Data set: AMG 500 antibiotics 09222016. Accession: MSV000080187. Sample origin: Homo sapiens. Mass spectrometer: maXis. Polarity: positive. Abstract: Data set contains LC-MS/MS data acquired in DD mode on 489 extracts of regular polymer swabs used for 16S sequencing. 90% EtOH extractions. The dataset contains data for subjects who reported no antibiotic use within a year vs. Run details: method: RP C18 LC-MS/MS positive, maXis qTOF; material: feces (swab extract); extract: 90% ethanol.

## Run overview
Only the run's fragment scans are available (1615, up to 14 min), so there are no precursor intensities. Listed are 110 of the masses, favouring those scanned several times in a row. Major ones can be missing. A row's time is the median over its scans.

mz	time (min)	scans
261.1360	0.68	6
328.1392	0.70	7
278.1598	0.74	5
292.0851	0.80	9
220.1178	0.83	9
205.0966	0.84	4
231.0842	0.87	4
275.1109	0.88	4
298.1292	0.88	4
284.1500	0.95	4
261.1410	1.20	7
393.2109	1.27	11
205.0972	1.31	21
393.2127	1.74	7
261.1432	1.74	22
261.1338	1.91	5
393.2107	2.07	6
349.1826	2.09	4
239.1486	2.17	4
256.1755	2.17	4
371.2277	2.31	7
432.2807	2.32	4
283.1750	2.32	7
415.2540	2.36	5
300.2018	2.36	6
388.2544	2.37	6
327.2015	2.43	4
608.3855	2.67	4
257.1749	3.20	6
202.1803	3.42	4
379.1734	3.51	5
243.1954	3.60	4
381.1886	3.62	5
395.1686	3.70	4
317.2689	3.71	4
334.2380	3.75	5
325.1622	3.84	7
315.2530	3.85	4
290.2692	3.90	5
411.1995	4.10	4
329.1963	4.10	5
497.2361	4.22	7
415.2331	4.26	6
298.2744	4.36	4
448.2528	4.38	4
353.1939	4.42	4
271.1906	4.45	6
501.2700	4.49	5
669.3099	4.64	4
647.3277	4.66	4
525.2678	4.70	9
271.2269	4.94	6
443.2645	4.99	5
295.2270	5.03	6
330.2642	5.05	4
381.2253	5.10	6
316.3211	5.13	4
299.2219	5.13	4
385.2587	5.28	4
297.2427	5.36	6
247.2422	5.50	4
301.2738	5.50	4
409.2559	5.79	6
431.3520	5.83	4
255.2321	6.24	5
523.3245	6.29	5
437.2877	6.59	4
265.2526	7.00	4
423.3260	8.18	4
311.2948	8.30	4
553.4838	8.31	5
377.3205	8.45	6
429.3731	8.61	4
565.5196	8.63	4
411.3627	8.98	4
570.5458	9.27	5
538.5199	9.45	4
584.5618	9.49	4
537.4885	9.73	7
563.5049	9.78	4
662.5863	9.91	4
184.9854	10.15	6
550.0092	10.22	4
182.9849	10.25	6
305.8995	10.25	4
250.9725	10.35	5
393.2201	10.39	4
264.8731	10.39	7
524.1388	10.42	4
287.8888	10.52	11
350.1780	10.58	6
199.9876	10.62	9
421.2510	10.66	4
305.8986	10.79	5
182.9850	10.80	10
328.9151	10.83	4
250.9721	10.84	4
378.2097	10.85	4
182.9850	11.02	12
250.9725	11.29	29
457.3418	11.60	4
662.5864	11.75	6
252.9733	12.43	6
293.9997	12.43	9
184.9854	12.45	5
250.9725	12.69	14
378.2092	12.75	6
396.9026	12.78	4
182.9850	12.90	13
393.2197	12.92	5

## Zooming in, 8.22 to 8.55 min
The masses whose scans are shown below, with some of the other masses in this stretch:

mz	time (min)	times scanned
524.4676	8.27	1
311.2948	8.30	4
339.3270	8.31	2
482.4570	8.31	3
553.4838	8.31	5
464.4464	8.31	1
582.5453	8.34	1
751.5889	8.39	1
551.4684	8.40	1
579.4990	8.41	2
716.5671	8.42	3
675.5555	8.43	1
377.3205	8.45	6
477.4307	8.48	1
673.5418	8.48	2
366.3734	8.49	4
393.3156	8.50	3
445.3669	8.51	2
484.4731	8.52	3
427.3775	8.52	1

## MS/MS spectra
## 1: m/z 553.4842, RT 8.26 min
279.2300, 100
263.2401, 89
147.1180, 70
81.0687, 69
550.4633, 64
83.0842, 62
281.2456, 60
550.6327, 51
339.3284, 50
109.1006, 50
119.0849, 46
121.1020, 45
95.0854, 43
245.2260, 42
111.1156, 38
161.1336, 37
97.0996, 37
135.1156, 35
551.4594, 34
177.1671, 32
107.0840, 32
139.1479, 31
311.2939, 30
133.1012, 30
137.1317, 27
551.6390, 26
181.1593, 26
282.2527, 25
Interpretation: Low-mass fragments fit 139.1479 C10H19+, 137.1317 C10H17+, 133.1012 C10H13+, 119.0849 C9H11+, 109.1006 C8H13+, 95.0854 C7H11+. No confident formula. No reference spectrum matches.

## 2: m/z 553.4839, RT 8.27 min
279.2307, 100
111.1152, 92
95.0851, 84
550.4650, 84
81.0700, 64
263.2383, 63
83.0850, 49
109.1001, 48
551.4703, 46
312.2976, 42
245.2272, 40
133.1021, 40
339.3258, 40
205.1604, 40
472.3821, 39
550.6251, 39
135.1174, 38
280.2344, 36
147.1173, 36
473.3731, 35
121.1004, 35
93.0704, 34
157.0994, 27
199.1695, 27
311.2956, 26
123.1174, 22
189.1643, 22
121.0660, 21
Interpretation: Low-mass fragments fit 121.1004 C9H13+, 95.0851 C7H11+, 83.0850 C6H11+, 81.0700 C6H9+. No confident formula. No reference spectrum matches.

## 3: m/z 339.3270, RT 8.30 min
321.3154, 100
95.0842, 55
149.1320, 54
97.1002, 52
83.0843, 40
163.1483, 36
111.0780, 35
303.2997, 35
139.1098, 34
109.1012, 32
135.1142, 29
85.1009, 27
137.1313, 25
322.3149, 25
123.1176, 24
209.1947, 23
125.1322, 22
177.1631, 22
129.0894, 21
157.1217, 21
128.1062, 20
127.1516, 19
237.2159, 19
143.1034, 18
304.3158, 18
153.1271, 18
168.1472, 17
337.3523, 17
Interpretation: Ion formula C22H43O2+; adduct and structure open. A better scan would help confirm this.

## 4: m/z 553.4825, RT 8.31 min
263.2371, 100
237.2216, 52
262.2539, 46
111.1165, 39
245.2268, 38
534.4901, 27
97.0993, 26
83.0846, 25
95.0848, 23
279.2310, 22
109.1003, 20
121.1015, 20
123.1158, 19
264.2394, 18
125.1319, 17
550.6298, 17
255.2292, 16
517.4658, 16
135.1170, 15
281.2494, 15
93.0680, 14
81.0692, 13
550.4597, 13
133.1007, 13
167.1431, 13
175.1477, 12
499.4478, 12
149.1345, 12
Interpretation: Tentative composition C34H65O5+.
Peaks: m/z 81.0692 C6H9+; m/z 83.0846 C6H11+; m/z 95.0848 C7H11+; m/z 109.1003 C8H13+; m/z 111.1165 C8H15+; m/z 121.1015 C9H13+; m/z 123.1158 C9H15+; m/z 125.1319 C9H17+; m/z 133.1007 C10H13+; m/z 135.1170 C10H15+; m/z 167.1431 C11H19O+; m/z 175.1477 C13H19+; m/z 263.2371 C18H31O+; m/z 279.2310 C18H31O2+; m/z 499.4478 C34H59O2+ (loss of 3 H2O)

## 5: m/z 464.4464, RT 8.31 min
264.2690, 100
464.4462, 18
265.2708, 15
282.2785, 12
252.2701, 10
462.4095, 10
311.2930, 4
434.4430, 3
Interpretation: Ion formula C30H58NO2+; adduct and structure open. Another ion of the same compound would help confirm this.

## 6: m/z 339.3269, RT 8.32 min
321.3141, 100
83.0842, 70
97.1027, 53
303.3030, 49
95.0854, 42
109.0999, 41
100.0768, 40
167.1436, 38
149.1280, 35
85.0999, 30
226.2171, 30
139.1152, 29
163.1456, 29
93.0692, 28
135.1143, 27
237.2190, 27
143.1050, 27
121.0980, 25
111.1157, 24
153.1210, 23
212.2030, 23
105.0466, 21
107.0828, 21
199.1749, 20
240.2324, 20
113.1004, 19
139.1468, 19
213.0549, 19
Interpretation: Ion formula C22H43O2+; adduct and structure open.

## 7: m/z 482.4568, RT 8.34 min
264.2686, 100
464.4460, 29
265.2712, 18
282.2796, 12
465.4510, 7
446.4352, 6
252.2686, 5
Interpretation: Lipid: Cer 18:1;O2/12:0 (C30H59NO3, [M+H]+).
Peaks: m/z 252.2686 C17H34N+; m/z 264.2686 C18H34N+; m/z 446.4352 C30H56NO+ (loss of 2 H2O); m/z 464.4460 C30H58NO2+ (loss of H2O)

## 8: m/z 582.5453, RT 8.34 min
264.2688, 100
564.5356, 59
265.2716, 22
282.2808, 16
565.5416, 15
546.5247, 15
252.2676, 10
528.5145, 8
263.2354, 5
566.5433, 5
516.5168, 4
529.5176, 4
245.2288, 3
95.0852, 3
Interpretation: Ion formula C36H72NO4+; adduct and structure open.

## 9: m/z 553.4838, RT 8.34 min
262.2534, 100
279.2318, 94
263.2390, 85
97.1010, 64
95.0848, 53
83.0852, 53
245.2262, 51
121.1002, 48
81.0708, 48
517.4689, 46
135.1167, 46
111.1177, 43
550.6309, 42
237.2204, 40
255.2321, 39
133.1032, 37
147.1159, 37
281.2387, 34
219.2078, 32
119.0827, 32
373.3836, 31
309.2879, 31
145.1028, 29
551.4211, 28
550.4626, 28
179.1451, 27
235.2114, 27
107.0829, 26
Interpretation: Low-mass fragments fit 147.1159 C11H15+, 135.1167 C10H15+, 121.1002 C9H13+, 97.1010 C7H13+, 95.0848 C7H11+, 83.0852 C6H11+. No confident formula. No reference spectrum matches.

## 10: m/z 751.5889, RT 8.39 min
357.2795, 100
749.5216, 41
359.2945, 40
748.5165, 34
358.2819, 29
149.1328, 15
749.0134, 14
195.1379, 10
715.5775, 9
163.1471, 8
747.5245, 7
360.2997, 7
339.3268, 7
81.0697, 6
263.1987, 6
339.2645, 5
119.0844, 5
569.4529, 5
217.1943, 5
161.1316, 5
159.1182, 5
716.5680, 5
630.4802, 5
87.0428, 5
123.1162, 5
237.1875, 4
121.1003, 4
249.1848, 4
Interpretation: Low-mass fragments fit 163.1471 C12H19+, 81.0697 C6H9+. No confident formula. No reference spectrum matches.

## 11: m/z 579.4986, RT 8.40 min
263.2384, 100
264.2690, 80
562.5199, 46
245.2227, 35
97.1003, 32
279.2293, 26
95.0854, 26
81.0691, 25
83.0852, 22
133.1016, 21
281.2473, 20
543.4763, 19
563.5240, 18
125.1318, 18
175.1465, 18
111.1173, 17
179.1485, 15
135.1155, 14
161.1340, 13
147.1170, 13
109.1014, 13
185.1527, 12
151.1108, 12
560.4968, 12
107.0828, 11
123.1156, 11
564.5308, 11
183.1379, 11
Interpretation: Tentative composition C36H67O5+.

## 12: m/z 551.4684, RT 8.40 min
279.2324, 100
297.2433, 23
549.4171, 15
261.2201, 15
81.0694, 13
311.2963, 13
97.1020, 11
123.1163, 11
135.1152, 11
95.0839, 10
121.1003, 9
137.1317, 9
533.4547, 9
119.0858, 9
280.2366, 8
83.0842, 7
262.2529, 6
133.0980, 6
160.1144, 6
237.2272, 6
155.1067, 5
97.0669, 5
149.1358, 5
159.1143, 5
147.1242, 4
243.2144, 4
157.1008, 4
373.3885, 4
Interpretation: Low-mass fragments fit 137.1317 C10H17+, 123.1163 C9H15+, 121.1003 C9H13+, 81.0694 C6H9+. No confident formula. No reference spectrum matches.

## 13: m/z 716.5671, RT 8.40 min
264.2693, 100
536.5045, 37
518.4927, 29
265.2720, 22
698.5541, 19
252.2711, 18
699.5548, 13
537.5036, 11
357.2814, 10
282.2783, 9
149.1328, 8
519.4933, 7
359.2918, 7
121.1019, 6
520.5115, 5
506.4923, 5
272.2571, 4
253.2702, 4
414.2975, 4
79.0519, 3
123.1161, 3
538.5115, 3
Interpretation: Tentative composition C40H78NO9+. The call may need more than this one scan.

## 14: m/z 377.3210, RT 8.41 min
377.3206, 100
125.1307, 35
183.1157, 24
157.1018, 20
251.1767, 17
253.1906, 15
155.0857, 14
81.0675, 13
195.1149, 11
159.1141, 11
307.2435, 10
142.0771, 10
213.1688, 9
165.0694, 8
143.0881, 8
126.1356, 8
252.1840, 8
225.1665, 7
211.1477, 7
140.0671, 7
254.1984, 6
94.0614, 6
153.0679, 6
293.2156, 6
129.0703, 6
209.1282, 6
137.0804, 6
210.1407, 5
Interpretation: Ion formula C28H41+; adduct and structure open. A better scan would help confirm this.

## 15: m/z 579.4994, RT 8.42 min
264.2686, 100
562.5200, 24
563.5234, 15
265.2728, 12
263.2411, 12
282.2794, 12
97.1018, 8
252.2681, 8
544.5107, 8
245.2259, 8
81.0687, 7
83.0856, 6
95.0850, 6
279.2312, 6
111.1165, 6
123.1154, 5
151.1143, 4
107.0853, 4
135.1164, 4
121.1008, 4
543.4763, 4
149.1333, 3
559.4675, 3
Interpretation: Low-mass fragments fit 111.1165 C8H15+, 95.0850 C7H11+, 83.0856 C6H11+. No confident formula. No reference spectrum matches.

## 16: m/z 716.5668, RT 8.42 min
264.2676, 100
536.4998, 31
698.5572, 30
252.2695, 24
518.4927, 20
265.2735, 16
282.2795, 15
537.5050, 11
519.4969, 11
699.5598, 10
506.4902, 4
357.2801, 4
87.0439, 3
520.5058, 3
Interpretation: C40H78NO9+; most likely C40H77NO9 as [M+H]+. No structure assigned.

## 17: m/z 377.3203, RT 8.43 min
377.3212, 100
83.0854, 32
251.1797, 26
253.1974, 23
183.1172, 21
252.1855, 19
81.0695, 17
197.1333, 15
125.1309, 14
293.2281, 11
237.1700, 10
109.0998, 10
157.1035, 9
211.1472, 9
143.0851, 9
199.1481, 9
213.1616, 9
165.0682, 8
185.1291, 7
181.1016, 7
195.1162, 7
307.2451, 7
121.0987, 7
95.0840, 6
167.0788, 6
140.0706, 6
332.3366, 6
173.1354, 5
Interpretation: Low-mass fragments fit 143.0851 C11H11+, 140.0706 C7H10NO2+, 83.0854 C6H11+, 81.0695 C6H9+. No confident formula. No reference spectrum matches.

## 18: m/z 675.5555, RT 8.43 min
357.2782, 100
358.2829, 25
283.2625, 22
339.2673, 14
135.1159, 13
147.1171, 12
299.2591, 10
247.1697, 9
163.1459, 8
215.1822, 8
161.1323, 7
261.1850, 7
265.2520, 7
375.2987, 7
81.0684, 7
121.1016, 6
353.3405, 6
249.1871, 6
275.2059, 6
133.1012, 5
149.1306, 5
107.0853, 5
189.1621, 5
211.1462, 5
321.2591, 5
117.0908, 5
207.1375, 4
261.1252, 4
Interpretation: C42H75O6+; most likely C42H74O6 as [M+H]+. No structure assigned. Class: Steroids and steroid derivatives.
Structure candidates for C42H74O6 [M+H]+, most likely first: CCCCCCC(O)CCCCCCCCCCC(=O)OC1CCC2(C)C(CCC3C2CC(O)C2(C)C(C(C)CCC(=O)O)CCC32)C1 (in silico), p=8%; CCCCCCC(O)CCCCCCCCCCC(=O)OC1CCC2(C)C(C1)CC(O)C1C2CCC2(C)C(C(C)CCC(=O)O)CCC12 (in silico), p=6%; something else, p=86%
Peaks: m/z 107.0853 C8H11+; m/z 117.0908 C6H13O2+; m/z 121.1016 C9H13+; m/z 133.1012 C10H13+; m/z 135.1159 C10H15+; m/z 147.1171 C11H15+; m/z 161.1323 C12H17+; m/z 207.1375 C13H19O2+; m/z 261.1850 C17H25O2+; m/z 265.2520 C18H33O+; m/z 283.2625 C18H35O2+; m/z 339.2673 C24H35O+; m/z 353.3405 C23H45O2+; m/z 357.2782 C24H37O2+

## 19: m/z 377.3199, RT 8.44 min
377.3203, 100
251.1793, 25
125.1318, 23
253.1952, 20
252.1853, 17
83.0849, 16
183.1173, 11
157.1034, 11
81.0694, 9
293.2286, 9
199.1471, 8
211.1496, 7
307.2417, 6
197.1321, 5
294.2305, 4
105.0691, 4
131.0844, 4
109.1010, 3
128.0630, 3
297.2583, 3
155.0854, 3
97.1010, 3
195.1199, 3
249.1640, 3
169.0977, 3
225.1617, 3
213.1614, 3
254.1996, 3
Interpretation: Ion formula C28H41+; adduct and structure open. Class: Steroids and steroid derivatives.
Structure candidates, most likely first: CC(C)C(C)C=CC(C)C1CCC2C3=CC=C4C=CCCC4(C)C3=CCC21C as [M+H]+, p=10%; 1alpha-hydroxyvitamin D2, C=C1C(=CC=C2CCCC3(C)C2CCC3C(C)C=CC(C)C(C)C)CC(O)CC1O as [M+H-2H2O]+, p=3%; something else, p=87%
Peaks: m/z 81.0694 C6H9+; m/z 83.0849 C6H11+; m/z 97.1010 C7H13+; m/z 105.0691 C8H9+; m/z 109.1010 C8H13+; m/z 125.1318 C9H17+; m/z 131.0844 C10H11+; m/z 155.0854 C12H11+; m/z 197.1321 C15H17+; m/z 199.1471 C15H19+; m/z 251.1793 C19H23+; m/z 253.1952 C19H25+; m/z 307.2417 C23H31+ (loss of C5H10); m/z 377.3203 C28H41+ (precursor)

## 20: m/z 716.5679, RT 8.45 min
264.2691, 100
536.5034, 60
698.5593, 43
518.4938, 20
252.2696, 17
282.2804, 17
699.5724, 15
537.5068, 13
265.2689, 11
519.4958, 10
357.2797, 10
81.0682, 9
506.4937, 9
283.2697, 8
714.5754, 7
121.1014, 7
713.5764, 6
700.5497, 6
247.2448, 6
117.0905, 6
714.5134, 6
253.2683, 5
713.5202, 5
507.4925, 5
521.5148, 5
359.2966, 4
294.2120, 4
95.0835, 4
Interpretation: Tentative composition C40H78NO9+. The call may need more than this one scan.

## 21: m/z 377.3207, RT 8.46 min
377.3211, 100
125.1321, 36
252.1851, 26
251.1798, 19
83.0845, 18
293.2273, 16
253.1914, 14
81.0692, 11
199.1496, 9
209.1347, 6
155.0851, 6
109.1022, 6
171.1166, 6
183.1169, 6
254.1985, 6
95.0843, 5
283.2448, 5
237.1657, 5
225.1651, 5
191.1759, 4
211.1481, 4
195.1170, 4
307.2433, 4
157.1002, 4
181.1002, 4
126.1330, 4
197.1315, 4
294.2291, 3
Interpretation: Ion formula C28H41+; adduct and structure open. A better scan would help confirm this.

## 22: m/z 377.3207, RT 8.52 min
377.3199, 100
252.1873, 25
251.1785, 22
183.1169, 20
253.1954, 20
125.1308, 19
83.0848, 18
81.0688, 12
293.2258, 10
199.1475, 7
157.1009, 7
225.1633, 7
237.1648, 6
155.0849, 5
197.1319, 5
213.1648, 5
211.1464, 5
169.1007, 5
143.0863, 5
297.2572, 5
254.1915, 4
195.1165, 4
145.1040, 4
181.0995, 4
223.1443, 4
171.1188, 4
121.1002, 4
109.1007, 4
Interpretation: Tentative composition C28H41+.
Structure candidates, most likely first: CC(C)C(C)C=CC(C)C1CC=C2C3=C(CCC21C)C1(C)CCC(O)CC1=CC3 as [M+H-H2O]+, p=8%; CC(C)C(C)C=CC(C)C1CCC2C3=CC=C4C=CCCC4(C)C3=CCC21C as [M+H]+, p=7%; something else, p=85%
Peaks: m/z 81.0688 C6H9+; m/z 83.0848 C6H11+; m/z 109.1007 C8H13+; m/z 121.1002 C9H13+; m/z 155.0849 C12H11+; m/z 157.1009 C12H13+; m/z 169.1007 C13H13+; m/z 183.1169 C14H15+; m/z 195.1165 C15H15+; m/z 197.1319 C15H17+; m/z 199.1475 C15H19+; m/z 211.1464 C16H19+; m/z 225.1633 C17H21+; m/z 251.1785 C19H23+; m/z 252.1873 C19H24+•; m/z 293.2258 C22H29+ (loss of C6H12); m/z 297.2572 C22H33+ (loss of C6H8); m/z 377.3199 C28H41+ (precursor)

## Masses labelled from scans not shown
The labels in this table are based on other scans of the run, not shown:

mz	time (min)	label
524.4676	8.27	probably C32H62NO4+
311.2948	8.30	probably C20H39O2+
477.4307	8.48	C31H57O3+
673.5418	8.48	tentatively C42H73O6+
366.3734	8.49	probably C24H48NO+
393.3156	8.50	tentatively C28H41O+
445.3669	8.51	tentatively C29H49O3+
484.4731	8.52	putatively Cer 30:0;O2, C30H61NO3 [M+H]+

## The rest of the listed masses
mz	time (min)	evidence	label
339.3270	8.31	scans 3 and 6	probably C22H43O2+
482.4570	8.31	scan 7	Cer 18:1;O2/12:0, C30H59NO3 [M+H]+
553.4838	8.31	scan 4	tentatively C34H65O5+
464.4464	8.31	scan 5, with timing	probably [M+H-H2O]+ of the molecule that gives 482.4570 (Cer 18:1;O2/12:0)
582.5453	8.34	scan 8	probably C36H72NO4+
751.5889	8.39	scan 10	no label
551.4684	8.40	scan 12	no label
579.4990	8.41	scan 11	tentatively C36H67O5+
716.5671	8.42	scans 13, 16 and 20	probably C40H77NO9 [M+H]+
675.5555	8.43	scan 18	probably C42H74O6 [M+H]+
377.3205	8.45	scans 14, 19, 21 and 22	probably C28H41+
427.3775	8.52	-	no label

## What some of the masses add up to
- At 8.31 min, 2 masses probably come from one molecule, Cer 18:1;O2/12:0 (C30H59NO3): 482.4570 [M+H]+ and 464.4464 [M+H-H2O]+.